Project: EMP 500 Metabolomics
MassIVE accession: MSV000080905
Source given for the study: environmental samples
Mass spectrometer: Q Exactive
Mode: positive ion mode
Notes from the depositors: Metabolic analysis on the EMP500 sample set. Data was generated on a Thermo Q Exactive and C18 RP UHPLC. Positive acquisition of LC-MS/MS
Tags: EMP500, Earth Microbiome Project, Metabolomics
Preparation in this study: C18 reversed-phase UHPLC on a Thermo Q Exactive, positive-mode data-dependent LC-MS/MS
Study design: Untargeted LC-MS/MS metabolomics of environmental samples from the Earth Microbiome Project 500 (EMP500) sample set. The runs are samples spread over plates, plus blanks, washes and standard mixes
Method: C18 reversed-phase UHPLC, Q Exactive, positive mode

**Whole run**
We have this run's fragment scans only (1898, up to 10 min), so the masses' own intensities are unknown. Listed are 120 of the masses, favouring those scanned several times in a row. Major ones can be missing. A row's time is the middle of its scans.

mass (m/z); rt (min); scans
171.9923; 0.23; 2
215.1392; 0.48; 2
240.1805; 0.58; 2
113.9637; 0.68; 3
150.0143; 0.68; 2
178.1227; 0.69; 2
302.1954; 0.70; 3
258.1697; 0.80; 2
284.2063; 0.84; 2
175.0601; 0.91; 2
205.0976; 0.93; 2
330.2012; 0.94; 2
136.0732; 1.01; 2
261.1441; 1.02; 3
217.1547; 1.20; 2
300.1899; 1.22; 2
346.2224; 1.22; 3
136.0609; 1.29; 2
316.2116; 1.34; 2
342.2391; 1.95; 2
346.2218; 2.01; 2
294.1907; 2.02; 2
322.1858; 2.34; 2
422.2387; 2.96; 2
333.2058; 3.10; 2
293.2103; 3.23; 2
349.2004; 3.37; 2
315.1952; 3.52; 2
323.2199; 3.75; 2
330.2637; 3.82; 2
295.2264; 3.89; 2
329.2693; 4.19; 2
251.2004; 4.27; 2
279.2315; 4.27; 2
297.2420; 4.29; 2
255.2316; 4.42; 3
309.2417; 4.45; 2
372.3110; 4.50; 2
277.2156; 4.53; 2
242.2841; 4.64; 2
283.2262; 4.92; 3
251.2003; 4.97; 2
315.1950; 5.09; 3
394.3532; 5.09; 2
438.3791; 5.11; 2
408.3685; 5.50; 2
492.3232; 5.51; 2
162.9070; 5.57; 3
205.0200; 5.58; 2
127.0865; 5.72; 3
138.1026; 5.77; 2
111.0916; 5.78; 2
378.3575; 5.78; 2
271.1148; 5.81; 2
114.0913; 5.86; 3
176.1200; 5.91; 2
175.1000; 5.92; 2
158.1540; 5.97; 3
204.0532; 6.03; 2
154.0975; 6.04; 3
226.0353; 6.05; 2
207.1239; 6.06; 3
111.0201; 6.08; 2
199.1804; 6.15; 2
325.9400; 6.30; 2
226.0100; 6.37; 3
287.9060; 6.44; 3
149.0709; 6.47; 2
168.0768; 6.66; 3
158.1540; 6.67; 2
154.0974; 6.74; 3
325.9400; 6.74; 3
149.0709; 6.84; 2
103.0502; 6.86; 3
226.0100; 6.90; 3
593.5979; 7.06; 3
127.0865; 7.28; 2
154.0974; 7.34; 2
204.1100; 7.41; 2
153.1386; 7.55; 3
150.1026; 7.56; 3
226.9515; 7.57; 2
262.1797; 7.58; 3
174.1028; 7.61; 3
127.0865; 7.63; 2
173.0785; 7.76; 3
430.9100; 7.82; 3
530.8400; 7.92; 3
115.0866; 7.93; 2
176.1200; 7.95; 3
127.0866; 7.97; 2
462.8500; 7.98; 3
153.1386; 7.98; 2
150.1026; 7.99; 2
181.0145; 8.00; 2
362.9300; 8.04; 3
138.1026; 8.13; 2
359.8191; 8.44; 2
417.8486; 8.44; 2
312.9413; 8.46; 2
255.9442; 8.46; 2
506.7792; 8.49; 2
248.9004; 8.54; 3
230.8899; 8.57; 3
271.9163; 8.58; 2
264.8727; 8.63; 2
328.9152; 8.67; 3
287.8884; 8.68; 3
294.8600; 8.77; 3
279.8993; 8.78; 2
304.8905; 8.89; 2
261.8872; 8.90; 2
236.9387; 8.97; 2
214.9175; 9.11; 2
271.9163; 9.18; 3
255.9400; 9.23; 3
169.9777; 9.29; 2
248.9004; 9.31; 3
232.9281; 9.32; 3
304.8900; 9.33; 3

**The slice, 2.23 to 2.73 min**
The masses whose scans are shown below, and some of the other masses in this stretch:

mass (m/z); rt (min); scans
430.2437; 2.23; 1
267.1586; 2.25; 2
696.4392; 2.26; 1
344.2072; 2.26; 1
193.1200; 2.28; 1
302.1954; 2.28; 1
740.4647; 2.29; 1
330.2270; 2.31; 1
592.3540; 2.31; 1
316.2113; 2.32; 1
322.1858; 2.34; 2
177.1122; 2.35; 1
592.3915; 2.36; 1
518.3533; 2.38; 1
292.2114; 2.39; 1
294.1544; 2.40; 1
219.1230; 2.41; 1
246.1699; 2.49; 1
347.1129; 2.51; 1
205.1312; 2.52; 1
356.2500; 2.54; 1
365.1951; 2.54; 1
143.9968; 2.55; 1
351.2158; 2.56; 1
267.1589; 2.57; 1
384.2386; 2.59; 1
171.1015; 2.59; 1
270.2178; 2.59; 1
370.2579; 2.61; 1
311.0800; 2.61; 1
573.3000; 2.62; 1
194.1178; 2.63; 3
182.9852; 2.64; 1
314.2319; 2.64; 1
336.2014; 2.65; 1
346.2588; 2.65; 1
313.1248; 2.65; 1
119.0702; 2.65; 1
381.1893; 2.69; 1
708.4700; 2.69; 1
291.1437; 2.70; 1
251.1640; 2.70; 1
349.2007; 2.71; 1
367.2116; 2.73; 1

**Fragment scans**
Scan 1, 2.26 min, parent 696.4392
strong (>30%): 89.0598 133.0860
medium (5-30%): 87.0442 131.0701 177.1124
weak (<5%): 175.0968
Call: [M+NH4]+ of C30H62O16, probably HO-PEG15-OH, OCCOCCOCCOCCOCCOCCOCCOCCOCCOCCOCCOCCOCCOCCOCCO. Estimated probability 0.89. Likely class: Organooxygen compounds.
Peak assignments:
- 87.0442 C4H7O2+
- 89.0598 C4H9O2+ (piece *CCOCCO)
- 131.0701 C6H11O3+
- 133.0860 C6H13O3+ (piece *CCOCCOCCO)
- 175.0968 C8H15O4+
- 177.1124 C8H17O4+ (piece *CCOCCOCCOCCO)
Possible structures for C30H62O16 [M+NH4]+ (probability):
- HO-PEG15-OH, OCCOCCOCCOCCOCCOCCOCCOCCOCCOCCOCCOCCOCCOCCOCCO 0.89
- not listed 0.11

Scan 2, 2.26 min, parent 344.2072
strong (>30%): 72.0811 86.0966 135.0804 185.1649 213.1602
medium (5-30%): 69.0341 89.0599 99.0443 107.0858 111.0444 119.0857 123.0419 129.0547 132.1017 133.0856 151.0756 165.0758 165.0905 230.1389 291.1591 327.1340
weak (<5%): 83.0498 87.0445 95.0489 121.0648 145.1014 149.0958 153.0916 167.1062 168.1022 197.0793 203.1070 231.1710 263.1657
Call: Best ion formula, uncertain: C17H30NO6+. This scan alone may not settle the call. Estimated probability 0.79.
Peak assignments:
- 69.0341 C4H5O+
- 72.0811 C4H10N+
- 83.0498 C5H7O+
- 86.0966 C5H12N+
- 87.0445 C4H7O2+
- 89.0599 C4H9O2+
- 95.0489 C6H7O+
- 99.0443 C5H7O2+
- 107.0858 C8H11+
- 111.0444 C6H7O2+
- 119.0857 C9H11+
- 121.0648 C8H9O+
- 129.0547 C6H9O3+
- 132.1017 C6H14NO2+
- 133.0856 C6H13O3+
- 135.0804 C9H11O+
- 145.1014 C11H13+
- 149.0958 C10H13O+ loss of C7H17NO5
- 151.0756 C9H11O2+ loss of C8H19NO4
- 153.0916 C9H13O2+ loss of C8H17NO4
- 165.0758 C6H13O5+ loss of C11H17NO
- 165.0905 C10H13O2+ loss of C7H17NO4
- 167.1062 C10H15O2+ loss of C7H15NO4
- 168.1022 C9H14NO2+ loss of C8H16O4
- 230.1389 C11H20NO4+ loss of C6H10O2
- 263.1657 C16H23O3+
- 291.1591 C17H23O4+ loss of 2 H2O + NH3

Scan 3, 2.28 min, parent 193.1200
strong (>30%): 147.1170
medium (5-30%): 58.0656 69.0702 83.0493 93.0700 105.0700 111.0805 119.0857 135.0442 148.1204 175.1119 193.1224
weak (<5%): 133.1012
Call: Best ion formula, uncertain: C10H18NaO2+. The call may need more than this one scan.

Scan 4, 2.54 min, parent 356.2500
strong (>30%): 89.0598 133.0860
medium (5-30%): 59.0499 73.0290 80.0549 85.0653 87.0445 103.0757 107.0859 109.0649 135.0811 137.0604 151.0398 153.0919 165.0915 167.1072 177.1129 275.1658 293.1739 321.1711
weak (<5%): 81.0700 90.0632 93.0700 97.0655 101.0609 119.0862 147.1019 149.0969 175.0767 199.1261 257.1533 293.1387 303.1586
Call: Fragments with one fitting formula: 153.0919 C9H13O2+, 137.0604 C8H9O2+, 135.0811 C9H11O+, 107.0859 C8H11+, 103.0757 C5H11O2+, 89.0598 C4H9O2+, 87.0445 C4H7O2+, 85.0653 C5H9O+, 73.0290 C3H5O2+, 59.0499 C3H7O+. Formula: undetermined. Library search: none.

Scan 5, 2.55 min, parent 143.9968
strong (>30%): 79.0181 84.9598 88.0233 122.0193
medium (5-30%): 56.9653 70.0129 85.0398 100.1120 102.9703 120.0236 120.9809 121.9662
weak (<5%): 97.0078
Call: Fragments with one fitting formula: 79.0181 C5H3O+. Formula: undetermined. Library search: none.

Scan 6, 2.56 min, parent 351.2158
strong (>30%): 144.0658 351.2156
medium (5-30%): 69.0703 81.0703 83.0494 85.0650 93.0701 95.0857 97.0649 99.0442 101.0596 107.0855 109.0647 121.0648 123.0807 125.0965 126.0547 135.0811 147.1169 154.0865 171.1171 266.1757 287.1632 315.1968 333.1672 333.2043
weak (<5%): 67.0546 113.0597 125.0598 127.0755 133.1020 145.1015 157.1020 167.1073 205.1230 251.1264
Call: Composition C20H31O5+; not identified further. Estimated probability 0.97.
Peak assignments:
- 67.0546 C5H7+
- 69.0703 C5H9+
- 81.0703 C6H9+
- 83.0494 C5H7O+
- 85.0650 C5H9O+
- 93.0701 C7H9+
- 95.0857 C7H11+
- 97.0649 C6H9O+
- 99.0442 C5H7O2+
- 101.0596 C5H9O2+
- 107.0855 C8H11+
- 109.0647 C7H9O+
- 113.0597 C6H9O2+
- 121.0648 C8H9O+
- 123.0807 C8H11O+
- 125.0598 C7H9O2+
- 125.0965 C8H13O+
- 127.0755 C7H11O2+
- 133.1020 C10H13+
- 135.0811 C9H11O+
- 145.1015 C11H13+
- 147.1169 C11H15+
- 157.1020 C12H13+ loss of C8H18O5
- 167.1073 C10H15O2+ loss of C10H16O3
- 171.1171 C13H15+ loss of C7H16O5
- 205.1230 C13H17O2+ loss of C7H14O3
- 287.1632 C18H23O3+
- 315.1968 C20H27O3+ loss of 2 H2O
- 351.2156 precursor

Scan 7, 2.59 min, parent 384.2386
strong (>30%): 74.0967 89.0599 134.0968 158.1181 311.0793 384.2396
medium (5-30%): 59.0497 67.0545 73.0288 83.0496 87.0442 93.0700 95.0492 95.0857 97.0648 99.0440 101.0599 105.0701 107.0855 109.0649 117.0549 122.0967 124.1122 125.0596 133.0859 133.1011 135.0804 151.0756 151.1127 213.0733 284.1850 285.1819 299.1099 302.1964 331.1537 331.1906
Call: Best ion formula, uncertain: C20H34NO6+. This scan alone may not settle the call. Estimated probability 0.87.
Peak assignments:
- 59.0497 C3H7O+
- 67.0545 C5H7+
- 73.0288 C3H5O2+
- 83.0496 C5H7O+
- 87.0442 C4H7O2+
- 89.0599 C4H9O2+
- 93.0700 C7H9+
- 95.0492 C6H7O+
- 95.0857 C7H11+
- 97.0648 C6H9O+
- 99.0440 C5H7O2+
- 101.0599 C5H9O2+
- 105.0701 C8H9+
- 107.0855 C8H11+
- 109.0649 C7H9O+
- 117.0549 C5H9O3+
- 125.0596 C7H9O2+
- 133.0859 C6H13O3+
- 133.1011 C10H13+
- 135.0804 C9H11O+
- 151.0756 C9H11O2+
- 151.1127 C10H15O+
- 158.1181 C8H16NO2+
- 284.1850 C15H26NO4+ loss of C5H8O2
- 302.1964 C15H28NO5+ loss of C5H6O
- 331.1906 C20H27O4+ loss of 2 H2O + NH3
- 384.2396 precursor

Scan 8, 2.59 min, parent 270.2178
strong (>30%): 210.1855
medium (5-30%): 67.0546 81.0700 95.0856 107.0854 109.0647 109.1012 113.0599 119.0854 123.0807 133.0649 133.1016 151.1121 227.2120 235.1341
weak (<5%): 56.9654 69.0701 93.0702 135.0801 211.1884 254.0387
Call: Best ion formula, uncertain: C14H28N3O2+. Estimated probability 0.51.
Peak assignments:
- 67.0546 C5H7+
- 69.0701 C5H9+
- 81.0700 C6H9+ loss of C8H19N3O2
- 93.0702 C7H9+ loss of C7H19N3O2
- 95.0856 C7H11+ loss of C7H17N3O2
- 107.0854 C8H11+ loss of C6H17N3O2
- 109.0647 C7H9O+ loss of C7H19N3O
- 109.1012 C8H13+ loss of C6H15N3O2
- 113.0599 C6H9O2+ loss of C8H19N3
- 119.0854 C9H11+
- 123.0807 C8H11O+ loss of C6H17N3O
- 133.0649 C9H9O+
- 133.1016 C10H13+
- 135.0801 C9H11O+
- 151.1121 C10H15O+ loss of C4H13N3O
- 210.1855 C13H24NO+ loss of CH4N2O
- 227.2120 C13H27N2O+ loss of HNCO

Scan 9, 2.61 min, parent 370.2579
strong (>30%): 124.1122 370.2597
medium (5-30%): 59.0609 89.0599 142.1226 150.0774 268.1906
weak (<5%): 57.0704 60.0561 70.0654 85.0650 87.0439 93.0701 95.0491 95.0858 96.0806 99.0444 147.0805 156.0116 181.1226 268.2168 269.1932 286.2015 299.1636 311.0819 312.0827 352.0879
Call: Best ion formula, uncertain: C20H36NO5+. Estimated probability 0.85.
Peak assignments:
- 57.0704 C4H9+
- 70.0654 C4H8N+
- 85.0650 C5H9O+
- 87.0439 C4H7O2+
- 93.0701 C7H9+
- 95.0491 C6H7O+
- 95.0858 C7H11+
- 96.0806 C6H10N+
- 99.0444 C5H7O2+
- 124.1122 C8H14N+
- 142.1226 C8H16NO+
- 147.0805 C10H11O+
- 181.1226 C11H17O2+ loss of C9H19NO3
- 268.1906 C15H26NO3+ loss of C5H10O2
- 286.2015 C15H28NO4+ loss of C5H8O
- 370.2597 precursor

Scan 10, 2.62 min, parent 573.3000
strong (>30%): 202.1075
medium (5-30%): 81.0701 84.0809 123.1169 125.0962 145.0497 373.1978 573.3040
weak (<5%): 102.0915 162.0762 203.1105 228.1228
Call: Fragments with one fitting formula: 123.1169 C9H15+, 84.0809 C5H10N+, 81.0701 C6H9+. Formula candidates: C27H45N2O11+, score 0.13. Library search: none.

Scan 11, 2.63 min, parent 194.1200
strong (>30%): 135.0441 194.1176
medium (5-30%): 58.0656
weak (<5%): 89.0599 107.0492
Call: C11H16NO2+; most likely C11H15NO2 as [M+H]+. No structure assigned. Estimated probability 0.83.
Peak assignments:
- 58.0656 C3H8N+ loss of C8H8O2
- 107.0492 C7H7O+ loss of C4H9NO
- 135.0441 C8H7O2+ loss of C3H9N
- 194.1176 precursor
Possible structures for C11H15NO2 [M+H]+ (probability):
- Butyl 4-aminobenzoate, CCCCOC(=O)c1ccc(N)cc1 0.20
- pentyl pyridine-4-carboxylate, CCCCCOC(=O)c1ccncc1 0.04
- not listed 0.76

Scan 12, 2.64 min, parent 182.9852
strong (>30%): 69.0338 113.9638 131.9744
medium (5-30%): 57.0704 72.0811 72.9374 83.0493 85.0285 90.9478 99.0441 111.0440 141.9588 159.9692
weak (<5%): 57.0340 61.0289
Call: Reads as iron adduct ion (FeC5H7N2O2+). Estimated probability 0.82.

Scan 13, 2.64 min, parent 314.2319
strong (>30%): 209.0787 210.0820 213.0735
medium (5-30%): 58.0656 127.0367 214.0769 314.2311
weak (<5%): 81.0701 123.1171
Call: Composition C17H32NO4+; not identified further. This scan alone may not settle the call.

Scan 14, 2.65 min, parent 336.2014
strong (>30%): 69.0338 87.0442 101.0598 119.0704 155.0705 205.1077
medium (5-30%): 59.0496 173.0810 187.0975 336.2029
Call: C15H30NO7+; most likely C15H26O7 as [M+NH4]+. No structure assigned. Estimated probability 0.88.
Peak assignments:
- 59.0496 C3H7O+
- 69.0338 C4H5O+
- 87.0442 C4H7O2+
- 101.0598 C5H9O2+
- 119.0704 C5H11O3+
- 155.0705 C8H11O3+
- 173.0810 C8H13O4+ loss of C7H17NO3
- 187.0975 C9H15O4+ loss of C6H15NO3
- 205.1077 C9H17O5+ loss of C6H13NO2
- 336.2029 precursor

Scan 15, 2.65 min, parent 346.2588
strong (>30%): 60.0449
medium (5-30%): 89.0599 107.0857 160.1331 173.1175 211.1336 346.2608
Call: Best ion formula, uncertain: C18H36NO5+. This scan alone may not settle the call. Estimated probability 0.90.
Peak assignments:
- 107.0857 C8H11+
- 160.1331 C8H18NO2+ loss of C10H18O3
- 173.1175 C9H17O3+ loss of C9H19NO2
- 346.2608 precursor

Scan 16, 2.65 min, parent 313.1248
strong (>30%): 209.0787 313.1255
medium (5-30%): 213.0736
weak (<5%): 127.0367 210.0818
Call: [M+Na]+ of C13H22O7; best candidate, uncertain: COC(=O)CC(C)OC(=O)CC(C)OC(=O)CC(C)O. Estimated probability 0.61.
Peak assignments:
- 127.0367 C4H8NaO3+ loss of C9H14O4
- 209.0787 C9H14NaO4+ loss of C4H8O3
- 213.0736 C8H14NaO5+ loss of C5H8O2
- 313.1255 precursor
Possible structures for C13H22O7 [M+Na]+ (probability):
- COC(=O)CC(C)OC(=O)CC(C)OC(=O)CC(C)O 0.61
- not listed 0.39

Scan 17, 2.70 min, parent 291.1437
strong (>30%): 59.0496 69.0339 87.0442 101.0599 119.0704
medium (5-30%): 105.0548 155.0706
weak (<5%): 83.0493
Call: Appears at about the same time as scan 16, and together they fit one molecule, C13H22O7, as [M+Na]+ there and [M+H]+ here. [M+H]+ of C13H22O7; best candidate, uncertain: COC(=O)CC(C)OC(=O)CC(C)OC(=O)CC(C)O. Estimated probability 0.54. Likely class: Carboxylic acids and derivatives.
Peak assignments:
- 59.0496 C3H7O+
- 69.0339 C4H5O+
- 83.0493 C5H7O+
- 87.0442 C4H7O2+
- 101.0599 C5H9O2+ loss of C8H14O5
- 105.0548 C4H9O3+ loss of C9H14O4
- 119.0704 C5H11O3+ loss of C8H12O4
- 155.0706 C8H11O3+ loss of C5H12O4
Possible structures for C13H22O7 [M+H]+ (probability):
- COC(=O)CC(C)OC(=O)CC(C)OC(=O)CC(C)O 0.54
- 3-[3-(4-hydroxybutanoyloxy)pentanoyloxy]butanoic acid, CCC(CC(=O)OC(C)CC(=O)O)OC(=O)CCCO 0.04
- not listed 0.42

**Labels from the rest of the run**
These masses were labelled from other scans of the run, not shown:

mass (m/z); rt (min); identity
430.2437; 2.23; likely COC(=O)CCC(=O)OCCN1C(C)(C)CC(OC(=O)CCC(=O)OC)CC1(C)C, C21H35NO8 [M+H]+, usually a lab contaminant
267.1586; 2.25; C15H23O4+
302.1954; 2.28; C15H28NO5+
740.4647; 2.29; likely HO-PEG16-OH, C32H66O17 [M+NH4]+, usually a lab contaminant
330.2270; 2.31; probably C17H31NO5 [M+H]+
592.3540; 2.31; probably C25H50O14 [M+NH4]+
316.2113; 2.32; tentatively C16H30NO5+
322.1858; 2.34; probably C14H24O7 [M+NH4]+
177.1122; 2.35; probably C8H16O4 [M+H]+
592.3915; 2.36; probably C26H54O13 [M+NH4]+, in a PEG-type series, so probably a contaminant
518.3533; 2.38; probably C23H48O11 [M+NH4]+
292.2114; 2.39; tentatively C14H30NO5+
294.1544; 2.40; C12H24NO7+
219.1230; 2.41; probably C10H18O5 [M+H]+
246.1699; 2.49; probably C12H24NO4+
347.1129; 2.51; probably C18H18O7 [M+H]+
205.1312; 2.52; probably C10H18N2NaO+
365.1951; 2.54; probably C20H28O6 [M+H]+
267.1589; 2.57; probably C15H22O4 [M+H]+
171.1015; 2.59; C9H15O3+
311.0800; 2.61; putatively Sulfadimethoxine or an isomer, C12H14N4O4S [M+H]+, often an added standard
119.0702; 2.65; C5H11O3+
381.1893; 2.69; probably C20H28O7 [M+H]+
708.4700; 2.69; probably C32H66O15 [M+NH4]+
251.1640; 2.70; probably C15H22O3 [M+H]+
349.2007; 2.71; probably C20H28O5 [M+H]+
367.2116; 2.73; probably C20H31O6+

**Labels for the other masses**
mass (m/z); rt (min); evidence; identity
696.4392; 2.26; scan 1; likely HO-PEG15-OH, C30H62O16 [M+NH4]+, usually a lab contaminant
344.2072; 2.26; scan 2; tentatively C17H30NO6+
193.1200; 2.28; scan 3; tentatively C10H18NaO2+
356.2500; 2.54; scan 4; no label
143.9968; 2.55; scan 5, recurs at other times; no label (perhaps background, or a peak's tail)
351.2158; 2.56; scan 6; C20H31O5+
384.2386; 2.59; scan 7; tentatively C20H34NO6+
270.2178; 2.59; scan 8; tentatively C14H28N3O2+
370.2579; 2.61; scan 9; tentatively C20H36NO5+
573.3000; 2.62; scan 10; no label
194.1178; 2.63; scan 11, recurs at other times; probably C11H15NO2 [M+H]+ (perhaps background, or a peak's tail)
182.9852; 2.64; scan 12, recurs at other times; probably an iron adduct ion (perhaps background, or a peak's tail)
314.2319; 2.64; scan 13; probably C17H32NO4+
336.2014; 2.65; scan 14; probably C15H26O7 [M+NH4]+
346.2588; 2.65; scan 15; tentatively C18H36NO5+
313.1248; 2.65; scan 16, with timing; probably [M+Na]+ of the molecule that gives 291.1437 (tentatively COC(=O)CC(C)OC(=O)CC(C)OC(=O)CC(C)O)
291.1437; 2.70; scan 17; tentatively COC(=O)CC(C)OC(=O)CC(C)OC(=O)CC(C)O, C13H22O7 [M+H]+

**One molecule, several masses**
- At 2.70 min, 2 masses probably come from one molecule, tentatively COC(=O)CC(C)OC(=O)CC(C)OC(=O)CC(C)O (C13H22O7): 291.1437 [M+H]+ and 313.1248 [M+Na]+.